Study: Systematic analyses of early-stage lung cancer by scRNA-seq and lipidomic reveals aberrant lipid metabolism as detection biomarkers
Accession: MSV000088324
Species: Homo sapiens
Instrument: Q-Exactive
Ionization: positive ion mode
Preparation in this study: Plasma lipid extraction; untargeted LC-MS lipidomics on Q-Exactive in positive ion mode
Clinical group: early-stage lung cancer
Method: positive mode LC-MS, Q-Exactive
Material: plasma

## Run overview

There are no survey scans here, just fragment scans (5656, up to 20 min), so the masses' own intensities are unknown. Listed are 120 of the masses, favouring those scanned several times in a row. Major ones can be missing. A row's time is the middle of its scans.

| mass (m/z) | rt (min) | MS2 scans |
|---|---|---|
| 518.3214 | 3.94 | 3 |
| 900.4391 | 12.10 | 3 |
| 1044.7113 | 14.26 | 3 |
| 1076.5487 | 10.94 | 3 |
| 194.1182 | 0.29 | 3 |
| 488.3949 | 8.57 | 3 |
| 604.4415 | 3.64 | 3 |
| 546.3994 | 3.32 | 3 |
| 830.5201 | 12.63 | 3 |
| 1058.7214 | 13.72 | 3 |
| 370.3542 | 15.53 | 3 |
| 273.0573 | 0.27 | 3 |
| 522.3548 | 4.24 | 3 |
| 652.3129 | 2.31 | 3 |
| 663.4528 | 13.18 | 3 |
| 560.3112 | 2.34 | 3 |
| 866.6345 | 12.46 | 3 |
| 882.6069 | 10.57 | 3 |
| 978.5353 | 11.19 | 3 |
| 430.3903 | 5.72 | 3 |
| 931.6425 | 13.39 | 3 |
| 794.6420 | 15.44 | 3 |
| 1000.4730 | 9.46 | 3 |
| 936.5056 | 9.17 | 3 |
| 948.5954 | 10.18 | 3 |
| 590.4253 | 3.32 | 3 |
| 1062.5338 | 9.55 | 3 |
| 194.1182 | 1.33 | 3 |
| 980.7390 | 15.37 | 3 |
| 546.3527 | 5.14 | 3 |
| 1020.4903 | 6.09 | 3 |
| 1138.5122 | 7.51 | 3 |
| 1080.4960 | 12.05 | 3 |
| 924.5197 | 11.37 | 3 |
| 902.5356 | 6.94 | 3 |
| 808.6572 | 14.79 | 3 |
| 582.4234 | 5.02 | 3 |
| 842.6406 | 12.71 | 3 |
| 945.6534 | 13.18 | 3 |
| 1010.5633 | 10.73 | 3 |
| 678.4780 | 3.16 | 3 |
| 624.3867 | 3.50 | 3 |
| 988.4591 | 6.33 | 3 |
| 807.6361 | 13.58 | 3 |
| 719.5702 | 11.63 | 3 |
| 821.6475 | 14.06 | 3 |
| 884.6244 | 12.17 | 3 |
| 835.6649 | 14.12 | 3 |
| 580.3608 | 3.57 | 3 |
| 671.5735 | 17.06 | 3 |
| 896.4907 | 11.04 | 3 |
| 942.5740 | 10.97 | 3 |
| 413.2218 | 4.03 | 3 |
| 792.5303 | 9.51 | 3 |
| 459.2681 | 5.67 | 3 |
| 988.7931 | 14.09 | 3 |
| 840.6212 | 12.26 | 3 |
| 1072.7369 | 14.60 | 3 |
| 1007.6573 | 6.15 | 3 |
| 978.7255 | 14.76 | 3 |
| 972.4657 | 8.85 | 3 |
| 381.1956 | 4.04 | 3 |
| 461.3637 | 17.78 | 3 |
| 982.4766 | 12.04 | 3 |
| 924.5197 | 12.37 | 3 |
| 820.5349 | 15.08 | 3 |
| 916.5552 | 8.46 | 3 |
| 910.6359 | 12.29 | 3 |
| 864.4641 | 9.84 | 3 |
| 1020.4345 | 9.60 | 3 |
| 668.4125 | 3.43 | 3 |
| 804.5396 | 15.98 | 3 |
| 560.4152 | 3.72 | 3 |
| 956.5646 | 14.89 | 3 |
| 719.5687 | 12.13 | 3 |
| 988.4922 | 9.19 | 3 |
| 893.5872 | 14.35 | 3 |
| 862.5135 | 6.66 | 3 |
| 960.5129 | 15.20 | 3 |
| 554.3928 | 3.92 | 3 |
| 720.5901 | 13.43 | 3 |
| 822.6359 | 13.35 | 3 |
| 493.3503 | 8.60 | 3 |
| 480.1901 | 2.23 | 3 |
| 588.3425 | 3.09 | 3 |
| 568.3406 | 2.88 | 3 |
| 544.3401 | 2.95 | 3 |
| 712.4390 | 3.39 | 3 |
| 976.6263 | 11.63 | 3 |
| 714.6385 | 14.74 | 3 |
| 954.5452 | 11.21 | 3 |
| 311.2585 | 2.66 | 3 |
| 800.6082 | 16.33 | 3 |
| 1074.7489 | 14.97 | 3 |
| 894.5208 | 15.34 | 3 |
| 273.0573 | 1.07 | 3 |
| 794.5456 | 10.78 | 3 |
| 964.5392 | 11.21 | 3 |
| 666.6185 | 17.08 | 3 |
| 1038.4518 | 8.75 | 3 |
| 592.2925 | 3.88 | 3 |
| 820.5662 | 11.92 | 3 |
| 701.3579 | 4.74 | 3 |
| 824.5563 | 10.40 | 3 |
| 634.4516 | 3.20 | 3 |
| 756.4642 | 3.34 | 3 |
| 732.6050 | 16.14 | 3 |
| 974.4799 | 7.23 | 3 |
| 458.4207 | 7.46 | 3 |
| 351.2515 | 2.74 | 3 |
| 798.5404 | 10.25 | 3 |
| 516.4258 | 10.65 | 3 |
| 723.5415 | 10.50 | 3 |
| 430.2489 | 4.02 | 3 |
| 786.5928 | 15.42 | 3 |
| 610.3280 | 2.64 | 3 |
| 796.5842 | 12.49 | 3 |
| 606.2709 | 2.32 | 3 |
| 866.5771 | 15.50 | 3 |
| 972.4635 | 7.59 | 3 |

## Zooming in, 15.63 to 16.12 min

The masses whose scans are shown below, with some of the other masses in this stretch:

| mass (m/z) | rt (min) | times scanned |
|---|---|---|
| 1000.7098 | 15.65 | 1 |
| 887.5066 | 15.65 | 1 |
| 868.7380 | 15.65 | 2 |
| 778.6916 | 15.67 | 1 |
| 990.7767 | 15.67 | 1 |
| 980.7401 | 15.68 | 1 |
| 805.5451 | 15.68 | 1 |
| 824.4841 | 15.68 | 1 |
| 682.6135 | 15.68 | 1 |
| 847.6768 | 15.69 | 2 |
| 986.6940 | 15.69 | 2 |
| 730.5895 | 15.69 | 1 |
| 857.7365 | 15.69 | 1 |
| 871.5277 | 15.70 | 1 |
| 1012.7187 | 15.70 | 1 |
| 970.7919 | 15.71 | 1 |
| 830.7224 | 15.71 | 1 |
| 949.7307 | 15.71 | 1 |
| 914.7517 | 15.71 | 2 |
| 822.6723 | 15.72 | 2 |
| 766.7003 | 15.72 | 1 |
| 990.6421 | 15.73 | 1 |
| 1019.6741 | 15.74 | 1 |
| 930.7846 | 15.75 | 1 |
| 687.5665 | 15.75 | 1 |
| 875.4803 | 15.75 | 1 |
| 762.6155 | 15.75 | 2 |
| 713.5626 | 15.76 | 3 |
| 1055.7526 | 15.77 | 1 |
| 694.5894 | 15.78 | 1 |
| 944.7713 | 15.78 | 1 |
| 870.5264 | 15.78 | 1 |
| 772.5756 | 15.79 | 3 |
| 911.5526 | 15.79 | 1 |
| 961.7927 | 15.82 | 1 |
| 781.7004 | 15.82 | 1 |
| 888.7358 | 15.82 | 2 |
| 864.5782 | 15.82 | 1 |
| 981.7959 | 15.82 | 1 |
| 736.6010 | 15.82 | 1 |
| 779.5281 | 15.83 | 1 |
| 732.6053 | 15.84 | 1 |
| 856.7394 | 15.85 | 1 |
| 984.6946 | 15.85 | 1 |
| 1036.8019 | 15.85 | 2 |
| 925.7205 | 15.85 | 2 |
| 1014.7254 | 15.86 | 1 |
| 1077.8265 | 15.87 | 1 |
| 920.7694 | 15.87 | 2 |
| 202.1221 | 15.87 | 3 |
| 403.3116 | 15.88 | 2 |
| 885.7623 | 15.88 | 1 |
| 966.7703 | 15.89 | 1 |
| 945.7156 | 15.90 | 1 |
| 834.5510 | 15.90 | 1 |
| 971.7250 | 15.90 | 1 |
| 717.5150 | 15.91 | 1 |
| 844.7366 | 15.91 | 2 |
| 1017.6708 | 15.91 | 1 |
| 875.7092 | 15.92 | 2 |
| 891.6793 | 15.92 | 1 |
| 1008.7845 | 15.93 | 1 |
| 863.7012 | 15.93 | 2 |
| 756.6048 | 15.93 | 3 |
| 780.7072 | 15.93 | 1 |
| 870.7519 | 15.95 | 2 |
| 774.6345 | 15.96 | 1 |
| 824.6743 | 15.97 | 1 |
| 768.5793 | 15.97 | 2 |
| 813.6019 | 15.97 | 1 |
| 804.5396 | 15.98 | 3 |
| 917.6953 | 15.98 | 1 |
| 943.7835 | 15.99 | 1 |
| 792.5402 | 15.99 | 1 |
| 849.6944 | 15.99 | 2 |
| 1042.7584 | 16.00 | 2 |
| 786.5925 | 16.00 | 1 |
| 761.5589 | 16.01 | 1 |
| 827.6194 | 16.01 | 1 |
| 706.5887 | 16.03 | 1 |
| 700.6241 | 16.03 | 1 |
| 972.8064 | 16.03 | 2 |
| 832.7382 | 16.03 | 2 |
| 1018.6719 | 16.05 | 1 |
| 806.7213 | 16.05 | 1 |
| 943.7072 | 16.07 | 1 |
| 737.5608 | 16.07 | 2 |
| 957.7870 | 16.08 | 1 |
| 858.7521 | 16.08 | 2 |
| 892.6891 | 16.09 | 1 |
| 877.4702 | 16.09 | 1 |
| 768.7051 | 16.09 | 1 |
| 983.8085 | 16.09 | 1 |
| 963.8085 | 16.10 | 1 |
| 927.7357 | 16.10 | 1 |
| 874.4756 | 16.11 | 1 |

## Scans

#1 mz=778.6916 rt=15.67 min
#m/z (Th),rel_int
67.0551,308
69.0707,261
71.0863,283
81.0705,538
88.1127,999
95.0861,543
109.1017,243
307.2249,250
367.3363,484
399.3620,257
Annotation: Composition C48H92NO6+; not identified further. Confidence 0.99. Likely class: Glycerolipids.
Peak assignments:
- 67.0551 C5H7+
- 69.0707 C5H9+
- 71.0863 C5H11+
- 81.0705 C6H9+
- 95.0861 C7H11+
- 109.1017 C8H13+
- 367.3363 C27H43+
- 399.3620 C28H47O+

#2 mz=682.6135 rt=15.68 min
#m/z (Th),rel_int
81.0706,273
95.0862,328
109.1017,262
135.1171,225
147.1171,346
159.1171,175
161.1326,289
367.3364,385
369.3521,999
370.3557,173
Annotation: Probably CE 18:2;O, C45H76O3, as [M+NH4]+. Confidence 0.83.
Peak assignments:
- 81.0706 C6H9+
- 95.0862 C7H11+
- 109.1017 C8H13+
- 135.1171 C10H15+
- 147.1171 C11H15+
- 159.1171 C12H15+
- 161.1326 C12H17+
- 367.3364 C27H43+
- 369.3521 C27H45+

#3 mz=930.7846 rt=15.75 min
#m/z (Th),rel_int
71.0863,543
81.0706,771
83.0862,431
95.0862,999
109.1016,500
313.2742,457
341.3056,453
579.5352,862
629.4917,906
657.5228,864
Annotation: By mass alone: 109.1016 C8H13+, 95.0862 C7H11+, 83.0862 C6H11+, 81.0706 C6H9+, 71.0863 C5H11+. Formula: undetermined. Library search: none.

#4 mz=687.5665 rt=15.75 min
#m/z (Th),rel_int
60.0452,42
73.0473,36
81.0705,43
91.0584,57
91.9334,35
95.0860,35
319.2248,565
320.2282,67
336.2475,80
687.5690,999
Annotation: Appears at about the same time as scan 2, and the two masses fit one molecule, C45H76O3, as [M+NH4]+ there and [M+Na]+ here. Probably CE 18:2;O, C45H76O3, as [M+Na]+. Confidence 0.78.
Peak assignments:
- 81.0705 C6H9+
- 95.0860 C7H11+
- 319.2248 C18H32NaO3+
- 687.5690 C45H76NaO3+ precursor

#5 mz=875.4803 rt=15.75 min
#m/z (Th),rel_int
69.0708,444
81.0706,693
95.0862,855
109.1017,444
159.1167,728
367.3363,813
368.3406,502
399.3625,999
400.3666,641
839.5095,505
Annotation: Precursor loses HCl to 839.5095. By mass alone: 109.1017 C8H13+, 95.0862 C7H11+, 81.0706 C6H9+, 69.0708 C5H9+. Formula: undetermined. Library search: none.

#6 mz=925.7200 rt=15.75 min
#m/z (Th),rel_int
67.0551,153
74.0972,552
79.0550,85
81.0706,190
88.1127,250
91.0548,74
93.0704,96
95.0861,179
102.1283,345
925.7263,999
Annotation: Composition C59H98NaO6+; not identified further.

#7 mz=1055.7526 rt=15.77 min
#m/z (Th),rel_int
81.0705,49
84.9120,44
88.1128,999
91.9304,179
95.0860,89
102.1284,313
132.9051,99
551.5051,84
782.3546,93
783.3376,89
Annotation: By mass alone: 102.1284 C6H16N+, 95.0860 C7H11+, 88.1128 C5H14N+. Formula: undetermined. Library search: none.

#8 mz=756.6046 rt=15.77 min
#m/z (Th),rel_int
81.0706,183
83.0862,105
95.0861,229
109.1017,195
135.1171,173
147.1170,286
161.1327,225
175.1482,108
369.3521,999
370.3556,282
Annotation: By mass alone: 135.1171 C10H15+, 109.1017 C8H13+, 95.0861 C7H11+, 83.0862 C6H11+, 81.0706 C6H9+. Formula: undetermined. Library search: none.

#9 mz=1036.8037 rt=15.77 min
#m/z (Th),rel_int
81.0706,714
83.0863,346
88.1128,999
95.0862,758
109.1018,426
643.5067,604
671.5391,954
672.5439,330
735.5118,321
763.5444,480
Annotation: By mass alone: 109.1018 C8H13+, 95.0862 C7H11+, 88.1128 C5H14N+, 83.0863 C6H11+, 81.0706 C6H9+. Formula: undetermined. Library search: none.

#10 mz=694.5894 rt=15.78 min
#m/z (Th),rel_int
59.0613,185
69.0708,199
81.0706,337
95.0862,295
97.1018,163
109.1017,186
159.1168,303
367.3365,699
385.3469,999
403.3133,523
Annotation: Best ion formula, uncertain: C43H81ClNO3+. Confidence 0.80. Likely class: Steroids and steroid derivatives.
Peak assignments:
- 69.0708 C5H9+
- 81.0706 C6H9+
- 95.0862 C7H11+
- 97.1018 C7H13+
- 109.1017 C8H13+
- 159.1168 C12H15+
- 367.3365 C27H43+

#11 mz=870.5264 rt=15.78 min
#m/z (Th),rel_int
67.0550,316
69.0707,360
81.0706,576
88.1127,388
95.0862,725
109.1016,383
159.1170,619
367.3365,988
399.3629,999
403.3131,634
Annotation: By mass alone: 109.1016 C8H13+, 95.0862 C7H11+, 88.1127 C5H14N+, 81.0706 C6H9+, 69.0707 C5H9+, 67.0550 C5H7+. Formula: undetermined. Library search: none.

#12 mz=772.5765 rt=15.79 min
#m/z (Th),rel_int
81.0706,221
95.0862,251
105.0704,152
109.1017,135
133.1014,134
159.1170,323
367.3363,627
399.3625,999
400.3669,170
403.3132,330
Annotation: By mass alone: 133.1014 C10H13+, 109.1017 C8H13+, 105.0704 C8H9+, 95.0862 C7H11+, 81.0706 C6H9+. Formula: undetermined. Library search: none.

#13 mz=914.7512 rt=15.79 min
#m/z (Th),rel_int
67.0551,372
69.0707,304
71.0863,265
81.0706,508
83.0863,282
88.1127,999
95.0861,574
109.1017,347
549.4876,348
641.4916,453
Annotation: By mass alone: 109.1017 C8H13+, 95.0861 C7H11+, 88.1127 C5H14N+, 83.0863 C6H11+, 81.0706 C6H9+, 71.0863 C5H11+, 69.0707 C5H9+, 67.0551 C5H7+. Formula: undetermined. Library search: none.

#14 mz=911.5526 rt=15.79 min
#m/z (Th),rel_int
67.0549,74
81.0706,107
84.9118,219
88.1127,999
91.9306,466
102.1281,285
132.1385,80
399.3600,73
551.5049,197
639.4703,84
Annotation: By mass alone: 132.1385 C7H18NO+, 102.1281 C6H16N+, 88.1127 C5H14N+, 81.0706 C6H9+, 67.0549 C5H7+. Formula: undetermined. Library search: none.

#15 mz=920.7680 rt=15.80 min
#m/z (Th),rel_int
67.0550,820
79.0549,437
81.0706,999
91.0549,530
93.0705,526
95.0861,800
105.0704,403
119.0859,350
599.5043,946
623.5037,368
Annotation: [M+NH4]+ of TG 56:8, C59H98O6 (rule-based lipid annotation). Sum composition; the individual chains are not resolved.
Peak assignments:
- 67.0550 C5H7+
- 79.0549 C6H7+
- 81.0706 C6H9+
- 91.0549 C7H7+
- 93.0705 C7H9+
- 95.0861 C7H11+
- 105.0704 C8H9+
- 119.0859 C9H11+
- 599.5043 C39H67O4+
- 623.5037 C41H67O4+

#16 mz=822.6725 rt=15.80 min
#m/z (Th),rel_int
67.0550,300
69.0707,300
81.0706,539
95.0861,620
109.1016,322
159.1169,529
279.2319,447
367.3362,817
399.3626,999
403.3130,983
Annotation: By mass alone: 109.1016 C8H13+, 95.0861 C7H11+, 81.0706 C6H9+, 69.0707 C5H9+, 67.0550 C5H7+. Formula: undetermined. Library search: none.

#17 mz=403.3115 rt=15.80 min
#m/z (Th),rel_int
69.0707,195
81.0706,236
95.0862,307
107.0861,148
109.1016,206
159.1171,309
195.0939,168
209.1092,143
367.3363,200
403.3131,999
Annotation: Precursor loses HCl to 367.3363. By mass alone: 109.1016 C8H13+, 107.0861 C8H11+, 95.0862 C7H11+, 81.0706 C6H9+, 69.0707 C5H9+. Candidate ion formulas, none certain: C28H39N2+ 0.32. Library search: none.

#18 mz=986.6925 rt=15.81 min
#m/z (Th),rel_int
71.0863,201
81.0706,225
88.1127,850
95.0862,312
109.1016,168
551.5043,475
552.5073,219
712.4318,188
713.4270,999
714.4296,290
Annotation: By mass alone: 109.1016 C8H13+, 95.0862 C7H11+, 88.1127 C5H14N+, 81.0706 C6H9+, 71.0863 C5H11+. Formula: undetermined. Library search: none.

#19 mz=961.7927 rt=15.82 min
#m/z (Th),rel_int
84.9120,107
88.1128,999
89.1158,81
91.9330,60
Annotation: Best ion formula, uncertain: C61H105N2O6+. This ion alone may not settle the call. Confidence 0.90.
Peak assignments:
- 88.1128 C5H14N+

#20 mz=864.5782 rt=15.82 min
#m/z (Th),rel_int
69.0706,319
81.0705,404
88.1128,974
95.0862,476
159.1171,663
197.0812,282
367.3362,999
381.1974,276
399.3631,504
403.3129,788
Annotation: By mass alone: 95.0862 C7H11+, 88.1128 C5H14N+, 81.0705 C6H9+, 69.0706 C5H9+. Formula: undetermined. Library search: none.

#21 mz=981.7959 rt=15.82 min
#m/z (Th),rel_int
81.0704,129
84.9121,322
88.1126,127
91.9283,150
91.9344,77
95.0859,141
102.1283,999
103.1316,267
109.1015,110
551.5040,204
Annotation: By mass alone: 109.1015 C8H13+, 102.1283 C6H16N+, 95.0859 C7H11+, 88.1126 C5H14N+, 81.0704 C6H9+. Formula: undetermined. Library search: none.

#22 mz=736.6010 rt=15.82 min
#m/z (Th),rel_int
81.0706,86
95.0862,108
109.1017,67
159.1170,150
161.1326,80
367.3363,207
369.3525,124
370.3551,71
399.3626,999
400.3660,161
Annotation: Best ion formula, uncertain: C51H78NO2+. The call may need more than this one scan. Confidence 0.60.
Peak assignments:
- 81.0706 C6H9+
- 95.0862 C7H11+
- 109.1017 C8H13+
- 159.1170 C12H15+
- 161.1326 C12H17+
- 367.3363 C27H43+
- 369.3525 C27H45+
- 399.3626 C28H47O+

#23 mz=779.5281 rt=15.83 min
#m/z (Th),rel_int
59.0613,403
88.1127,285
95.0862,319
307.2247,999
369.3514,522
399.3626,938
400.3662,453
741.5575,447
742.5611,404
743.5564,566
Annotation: Precursor loses HCl to 743.5564. By mass alone: 95.0862 C7H11+, 88.1127 C5H14N+, 59.0613 C2H7N2+. Formula: undetermined. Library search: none.

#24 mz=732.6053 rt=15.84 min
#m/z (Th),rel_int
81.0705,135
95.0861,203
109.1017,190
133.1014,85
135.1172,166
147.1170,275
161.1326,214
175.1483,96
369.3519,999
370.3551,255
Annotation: By mass alone: 135.1172 C10H15+, 133.1014 C10H13+, 109.1017 C8H13+, 95.0861 C7H11+, 81.0705 C6H9+. Formula: undetermined. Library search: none.

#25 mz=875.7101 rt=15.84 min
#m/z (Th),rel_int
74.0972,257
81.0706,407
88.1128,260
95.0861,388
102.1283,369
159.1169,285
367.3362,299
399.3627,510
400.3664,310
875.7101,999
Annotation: Best ion formula, uncertain: C55H96NaO6+.
Peak assignments:
- 81.0706 C6H9+
- 95.0861 C7H11+
- 159.1169 C12H15+
- 875.7101 C55H96NaO6+ precursor

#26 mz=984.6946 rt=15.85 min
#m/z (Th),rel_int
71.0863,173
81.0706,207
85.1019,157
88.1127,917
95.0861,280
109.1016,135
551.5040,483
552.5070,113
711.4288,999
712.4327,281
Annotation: By mass alone: 109.1016 C8H13+, 95.0861 C7H11+, 88.1127 C5H14N+, 85.1019 C6H13+, 81.0706 C6H9+, 71.0863 C5H11+. Formula: undetermined. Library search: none.

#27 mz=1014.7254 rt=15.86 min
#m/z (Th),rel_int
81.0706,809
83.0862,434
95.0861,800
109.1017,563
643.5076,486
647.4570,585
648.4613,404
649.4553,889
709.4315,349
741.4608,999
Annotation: By mass alone: 109.1017 C8H13+, 95.0861 C7H11+, 83.0862 C6H11+, 81.0706 C6H9+. Formula: undetermined. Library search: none.

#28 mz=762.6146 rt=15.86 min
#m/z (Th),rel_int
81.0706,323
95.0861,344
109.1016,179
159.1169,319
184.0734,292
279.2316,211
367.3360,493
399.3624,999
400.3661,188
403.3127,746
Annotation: By mass alone: 109.1016 C8H13+, 95.0861 C7H11+, 81.0706 C6H9+. Formula: undetermined. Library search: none.

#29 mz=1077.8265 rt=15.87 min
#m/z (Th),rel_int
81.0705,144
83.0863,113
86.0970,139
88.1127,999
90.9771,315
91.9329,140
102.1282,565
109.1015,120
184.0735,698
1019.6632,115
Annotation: By mass alone: 109.1015 C8H13+, 102.1282 C6H16N+, 88.1127 C5H14N+, 86.0970 C5H12N+, 83.0863 C6H11+, 81.0705 C6H9+. Formula: undetermined. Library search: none.

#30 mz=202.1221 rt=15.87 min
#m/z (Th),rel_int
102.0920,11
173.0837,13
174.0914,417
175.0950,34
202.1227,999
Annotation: [M+H]+ of C13H15NO; best candidate, uncertain: 6-ethoxy-2,4-dimethylquinoline, CCOc1ccc2nc(C)cc(C)c2c1. Confidence 0.66.
Structure candidates for C13H15NO [M+H]+, most likely first:
- 6-ethoxy-2,4-dimethylquinoline, CCOc1ccc2nc(C)cc(C)c2c1: 0.66
- not listed: 0.34
Peak assignments:
- 174.0914 C11H12NO+ loss of C2H4
- 202.1227 C13H16NO+ precursor

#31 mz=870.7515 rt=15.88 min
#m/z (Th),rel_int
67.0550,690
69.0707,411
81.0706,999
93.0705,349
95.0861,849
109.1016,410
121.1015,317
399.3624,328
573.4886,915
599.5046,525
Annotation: Lipid: TG 52:5 (C55H96O6, [M+NH4]+).
Peak assignments:
- 67.0550 C5H7+
- 69.0707 C5H9+
- 81.0706 C6H9+
- 93.0705 C7H9+
- 95.0861 C7H11+
- 109.1016 C8H13+
- 121.1015 C9H13+
- 399.3624 C28H47O+
- 573.4886 C37H65O4+
- 599.5046 C39H67O4+

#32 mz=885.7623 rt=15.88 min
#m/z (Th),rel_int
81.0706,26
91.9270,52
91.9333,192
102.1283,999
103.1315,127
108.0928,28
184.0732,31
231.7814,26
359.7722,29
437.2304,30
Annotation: Best ion formula, uncertain: C55H101N2O6+. This ion alone may not settle the call. Confidence 0.69.
Peak assignments:
- 102.1283 C6H16N+

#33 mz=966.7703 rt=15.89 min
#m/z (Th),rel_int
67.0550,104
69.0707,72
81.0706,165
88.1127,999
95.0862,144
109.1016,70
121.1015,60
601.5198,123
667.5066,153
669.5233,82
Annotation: By mass alone: 121.1015 C9H13+, 109.1016 C8H13+, 95.0862 C7H11+, 88.1127 C5H14N+, 81.0706 C6H9+, 69.0707 C5H9+, 67.0550 C5H7+. Formula: undetermined. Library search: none.

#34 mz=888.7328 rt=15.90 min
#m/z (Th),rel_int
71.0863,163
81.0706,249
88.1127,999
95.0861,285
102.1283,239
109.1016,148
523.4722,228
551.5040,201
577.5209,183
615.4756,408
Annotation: Best ion formula, uncertain: C52H99NNaO8+. This ion alone may not settle the call. Confidence 0.56.
Peak assignments:
- 71.0863 C5H11+
- 81.0706 C6H9+
- 88.1127 C5H14N+
- 95.0861 C7H11+
- 102.1283 C6H16N+
- 109.1016 C8H13+

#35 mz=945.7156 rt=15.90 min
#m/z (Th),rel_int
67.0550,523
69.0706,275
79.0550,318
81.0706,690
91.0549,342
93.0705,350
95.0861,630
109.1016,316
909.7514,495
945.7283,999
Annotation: By mass alone: 109.1016 C8H13+, 95.0861 C7H11+, 93.0705 C7H9+, 91.0549 C7H7+, 81.0706 C6H9+, 79.0550 C6H7+, 69.0706 C5H9+, 67.0550 C5H7+. Formula: undetermined. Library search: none.

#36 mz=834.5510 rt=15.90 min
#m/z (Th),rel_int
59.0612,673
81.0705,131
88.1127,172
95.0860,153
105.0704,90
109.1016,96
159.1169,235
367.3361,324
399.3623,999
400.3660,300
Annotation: By mass alone: 109.1016 C8H13+, 105.0704 C8H9+, 95.0860 C7H11+, 88.1127 C5H14N+, 81.0705 C6H9+, 59.0612 C2H7N2+. Formula: undetermined. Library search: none.

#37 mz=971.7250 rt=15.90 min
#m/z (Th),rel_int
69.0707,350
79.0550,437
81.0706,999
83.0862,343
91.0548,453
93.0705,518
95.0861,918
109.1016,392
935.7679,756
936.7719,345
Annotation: By mass alone: 109.1016 C8H13+, 95.0861 C7H11+, 93.0705 C7H9+, 91.0548 C7H7+, 83.0862 C6H11+, 81.0706 C6H9+, 79.0550 C6H7+, 69.0707 C5H9+. Formula: undetermined. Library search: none.

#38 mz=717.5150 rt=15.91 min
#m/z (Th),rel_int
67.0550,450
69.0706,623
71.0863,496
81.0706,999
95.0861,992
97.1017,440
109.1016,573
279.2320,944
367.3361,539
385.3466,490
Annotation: By mass alone: 109.1016 C8H13+, 97.1017 C7H13+, 95.0861 C7H11+, 81.0706 C6H9+, 71.0863 C5H11+, 69.0706 C5H9+, 67.0550 C5H7+. Formula: undetermined. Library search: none.

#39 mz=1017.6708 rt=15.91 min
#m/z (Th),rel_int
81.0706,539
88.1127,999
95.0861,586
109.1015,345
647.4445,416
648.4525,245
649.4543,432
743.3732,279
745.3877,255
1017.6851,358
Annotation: By mass alone: 109.1015 C8H13+, 95.0861 C7H11+, 88.1127 C5H14N+, 81.0706 C6H9+. Formula: undetermined. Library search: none.

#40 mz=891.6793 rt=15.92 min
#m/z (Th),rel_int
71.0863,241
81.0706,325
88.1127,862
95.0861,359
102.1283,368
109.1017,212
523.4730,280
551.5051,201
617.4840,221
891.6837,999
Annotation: Elutes with scan 31, and the two masses fit one molecule, C55H96O6, as [M+NH4]+ there and [M+K]+ here. Without that clue: By mass alone: 109.1017 C8H13+, 102.1283 C6H16N+, 95.0861 C7H11+, 88.1127 C5H14N+, 81.0706 C6H9+, 71.0863 C5H11+. Formula: undetermined. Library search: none.

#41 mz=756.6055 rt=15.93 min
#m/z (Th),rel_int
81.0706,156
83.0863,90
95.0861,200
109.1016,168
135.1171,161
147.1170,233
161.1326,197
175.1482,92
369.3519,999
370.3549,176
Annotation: By mass alone: 135.1171 C10H15+, 109.1016 C8H13+, 95.0861 C7H11+, 83.0863 C6H11+, 81.0706 C6H9+. Formula: undetermined. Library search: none.

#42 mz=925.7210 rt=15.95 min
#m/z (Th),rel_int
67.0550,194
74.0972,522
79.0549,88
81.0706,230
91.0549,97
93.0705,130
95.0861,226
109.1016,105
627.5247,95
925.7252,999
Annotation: Comes out with scan 15, and the two masses fit one molecule, C59H98O6, as [M+NH4]+ there and [M+Na]+ here. That would make the ion C59H98NaO6+.
Peak assignments:
- 67.0550 C5H7+
- 79.0549 C6H7+
- 81.0706 C6H9+
- 91.0549 C7H7+
- 93.0705 C7H9+
- 95.0861 C7H11+
- 109.1016 C8H13+
- 925.7252 C59H98NaO6+ precursor

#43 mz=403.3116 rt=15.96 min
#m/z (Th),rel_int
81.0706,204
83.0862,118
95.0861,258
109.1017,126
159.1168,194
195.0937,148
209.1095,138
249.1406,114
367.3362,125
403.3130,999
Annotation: Precursor loses HCl to 367.3362. By mass alone: 109.1017 C8H13+, 95.0861 C7H11+, 83.0862 C6H11+, 81.0706 C6H9+. Candidate ion formulas, none certain: C28H39N2+ 0.17. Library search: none.

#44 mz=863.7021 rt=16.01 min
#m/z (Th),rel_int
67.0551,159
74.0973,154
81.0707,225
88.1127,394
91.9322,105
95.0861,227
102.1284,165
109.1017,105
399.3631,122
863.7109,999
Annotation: Composition C54H96NaO6+; not identified further. Confidence 0.97. Likely class: Glycerolipids.
Peak assignments:
- 67.0551 C5H7+
- 81.0707 C6H9+
- 95.0861 C7H11+
- 109.1017 C8H13+
- 863.7109 C54H96NaO6+ precursor

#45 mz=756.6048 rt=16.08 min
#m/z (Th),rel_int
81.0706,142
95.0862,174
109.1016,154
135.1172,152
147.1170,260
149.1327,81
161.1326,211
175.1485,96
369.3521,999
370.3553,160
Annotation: By mass alone: 135.1172 C10H15+, 109.1016 C8H13+, 95.0862 C7H11+, 81.0706 C6H9+. Formula: undetermined. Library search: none.

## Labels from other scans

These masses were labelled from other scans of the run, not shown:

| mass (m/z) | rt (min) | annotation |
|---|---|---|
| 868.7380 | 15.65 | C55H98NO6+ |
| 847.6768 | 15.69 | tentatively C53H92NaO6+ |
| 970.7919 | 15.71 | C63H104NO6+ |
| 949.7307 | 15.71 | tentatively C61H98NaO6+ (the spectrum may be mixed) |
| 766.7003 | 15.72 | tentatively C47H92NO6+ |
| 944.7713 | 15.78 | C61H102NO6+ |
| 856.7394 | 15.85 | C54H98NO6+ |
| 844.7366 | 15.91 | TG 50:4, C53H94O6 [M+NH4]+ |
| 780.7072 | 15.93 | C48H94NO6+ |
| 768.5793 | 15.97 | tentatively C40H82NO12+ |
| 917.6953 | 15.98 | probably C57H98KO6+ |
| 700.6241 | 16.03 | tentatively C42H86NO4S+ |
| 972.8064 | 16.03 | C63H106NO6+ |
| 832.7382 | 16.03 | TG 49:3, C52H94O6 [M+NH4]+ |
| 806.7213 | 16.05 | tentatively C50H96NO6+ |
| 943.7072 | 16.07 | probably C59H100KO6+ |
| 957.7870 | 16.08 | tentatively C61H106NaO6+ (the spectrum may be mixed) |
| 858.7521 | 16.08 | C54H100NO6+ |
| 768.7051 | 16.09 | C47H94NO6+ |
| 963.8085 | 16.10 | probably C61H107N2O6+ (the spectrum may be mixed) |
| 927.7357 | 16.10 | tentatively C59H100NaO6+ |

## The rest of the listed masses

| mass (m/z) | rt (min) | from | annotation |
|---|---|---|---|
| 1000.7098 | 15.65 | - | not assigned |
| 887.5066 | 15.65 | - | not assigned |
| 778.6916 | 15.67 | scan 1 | C48H92NO6+ |
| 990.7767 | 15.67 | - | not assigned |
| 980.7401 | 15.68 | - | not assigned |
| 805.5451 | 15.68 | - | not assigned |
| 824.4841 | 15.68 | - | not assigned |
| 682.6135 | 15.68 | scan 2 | likely CE 18:2;O, C45H76O3 [M+NH4]+ |
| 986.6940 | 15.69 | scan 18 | not assigned |
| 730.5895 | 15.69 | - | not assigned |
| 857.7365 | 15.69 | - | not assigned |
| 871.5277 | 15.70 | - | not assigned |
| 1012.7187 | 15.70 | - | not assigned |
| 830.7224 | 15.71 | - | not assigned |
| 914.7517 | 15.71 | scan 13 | not assigned |
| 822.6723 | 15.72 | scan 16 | not assigned |
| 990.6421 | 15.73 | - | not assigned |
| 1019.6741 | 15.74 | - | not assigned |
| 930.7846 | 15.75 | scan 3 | not assigned |
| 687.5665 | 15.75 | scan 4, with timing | probably [M+Na]+ of the molecule that gives 682.6135 (likely CE 18:2;O) |
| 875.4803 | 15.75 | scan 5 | not assigned |
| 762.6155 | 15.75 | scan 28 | not assigned |
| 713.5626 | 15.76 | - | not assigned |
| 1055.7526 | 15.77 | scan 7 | not assigned |
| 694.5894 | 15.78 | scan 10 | tentatively C43H81ClNO3+ |
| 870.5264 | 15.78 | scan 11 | not assigned |
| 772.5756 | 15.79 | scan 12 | not assigned |
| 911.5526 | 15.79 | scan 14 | not assigned |
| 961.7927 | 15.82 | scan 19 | tentatively C61H105N2O6+ |
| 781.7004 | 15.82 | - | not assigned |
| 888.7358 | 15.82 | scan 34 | tentatively C52H99NNaO8+ |
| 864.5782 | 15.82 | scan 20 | not assigned |
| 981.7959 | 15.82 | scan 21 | not assigned |
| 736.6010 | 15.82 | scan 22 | tentatively C51H78NO2+ |
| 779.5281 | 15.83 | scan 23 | not assigned |
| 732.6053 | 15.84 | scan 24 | not assigned |
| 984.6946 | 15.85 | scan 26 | not assigned |
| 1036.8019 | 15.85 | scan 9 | not assigned |
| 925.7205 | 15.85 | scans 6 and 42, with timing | probably [M+Na]+ of the molecule that gives 920.7694 (TG 56:8) |
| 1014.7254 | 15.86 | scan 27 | not assigned |
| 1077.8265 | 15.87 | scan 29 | not assigned |
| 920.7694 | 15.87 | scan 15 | TG 56:8, C59H98O6 [M+NH4]+ |
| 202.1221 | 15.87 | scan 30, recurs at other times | tentatively 6-ethoxy-2,4-dimethylquinoline, C13H15NO [M+H]+ (perhaps background, or a peak's tail) |
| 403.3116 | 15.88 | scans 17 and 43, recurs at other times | not assigned (perhaps background, or a peak's tail) |
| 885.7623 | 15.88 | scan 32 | tentatively C55H101N2O6+ |
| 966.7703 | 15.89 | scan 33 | not assigned |
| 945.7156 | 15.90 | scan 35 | not assigned |
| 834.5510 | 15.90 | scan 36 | not assigned |
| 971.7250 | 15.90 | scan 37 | not assigned |
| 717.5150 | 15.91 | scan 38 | not assigned |
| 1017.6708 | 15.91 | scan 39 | not assigned |
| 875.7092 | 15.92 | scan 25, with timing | probably [M+Na]+ of the molecule that gives 870.7519 (TG 52:5) |
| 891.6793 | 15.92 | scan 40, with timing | probably [M+K]+ of the molecule that gives 870.7519 (TG 52:5) |
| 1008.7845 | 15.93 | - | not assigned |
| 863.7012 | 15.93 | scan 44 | C54H96NaO6+ |
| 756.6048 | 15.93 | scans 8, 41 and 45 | not assigned |
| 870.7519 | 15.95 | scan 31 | TG 52:5, C55H96O6 [M+NH4]+ |
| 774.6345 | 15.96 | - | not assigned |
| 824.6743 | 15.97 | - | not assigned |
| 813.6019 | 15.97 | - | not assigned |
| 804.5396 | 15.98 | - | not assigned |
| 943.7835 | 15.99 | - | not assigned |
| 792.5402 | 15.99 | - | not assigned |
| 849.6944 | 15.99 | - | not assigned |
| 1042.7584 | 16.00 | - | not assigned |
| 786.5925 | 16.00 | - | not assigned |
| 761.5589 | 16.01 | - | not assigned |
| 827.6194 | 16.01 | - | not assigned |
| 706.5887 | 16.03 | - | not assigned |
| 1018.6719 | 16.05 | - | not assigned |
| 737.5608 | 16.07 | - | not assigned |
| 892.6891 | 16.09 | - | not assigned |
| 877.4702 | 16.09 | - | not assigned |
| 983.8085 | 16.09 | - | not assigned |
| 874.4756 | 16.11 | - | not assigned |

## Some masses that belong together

- At 15.68 min, 2 masses probably come from one molecule, likely CE 18:2;O (C45H76O3): 682.6135 [M+NH4]+ and 687.5665 [M+Na]+.
- At 15.87 min, 2 masses probably come from one molecule, TG 56:8 (C59H98O6): 920.7694 [M+NH4]+ and 925.7205 [M+Na]+.
- At 15.95 min, 3 masses probably come from one molecule, TG 52:5 (C55H96O6): 870.7519 [M+NH4]+, 875.7092 [M+Na]+ and 891.6793 [M+K]+.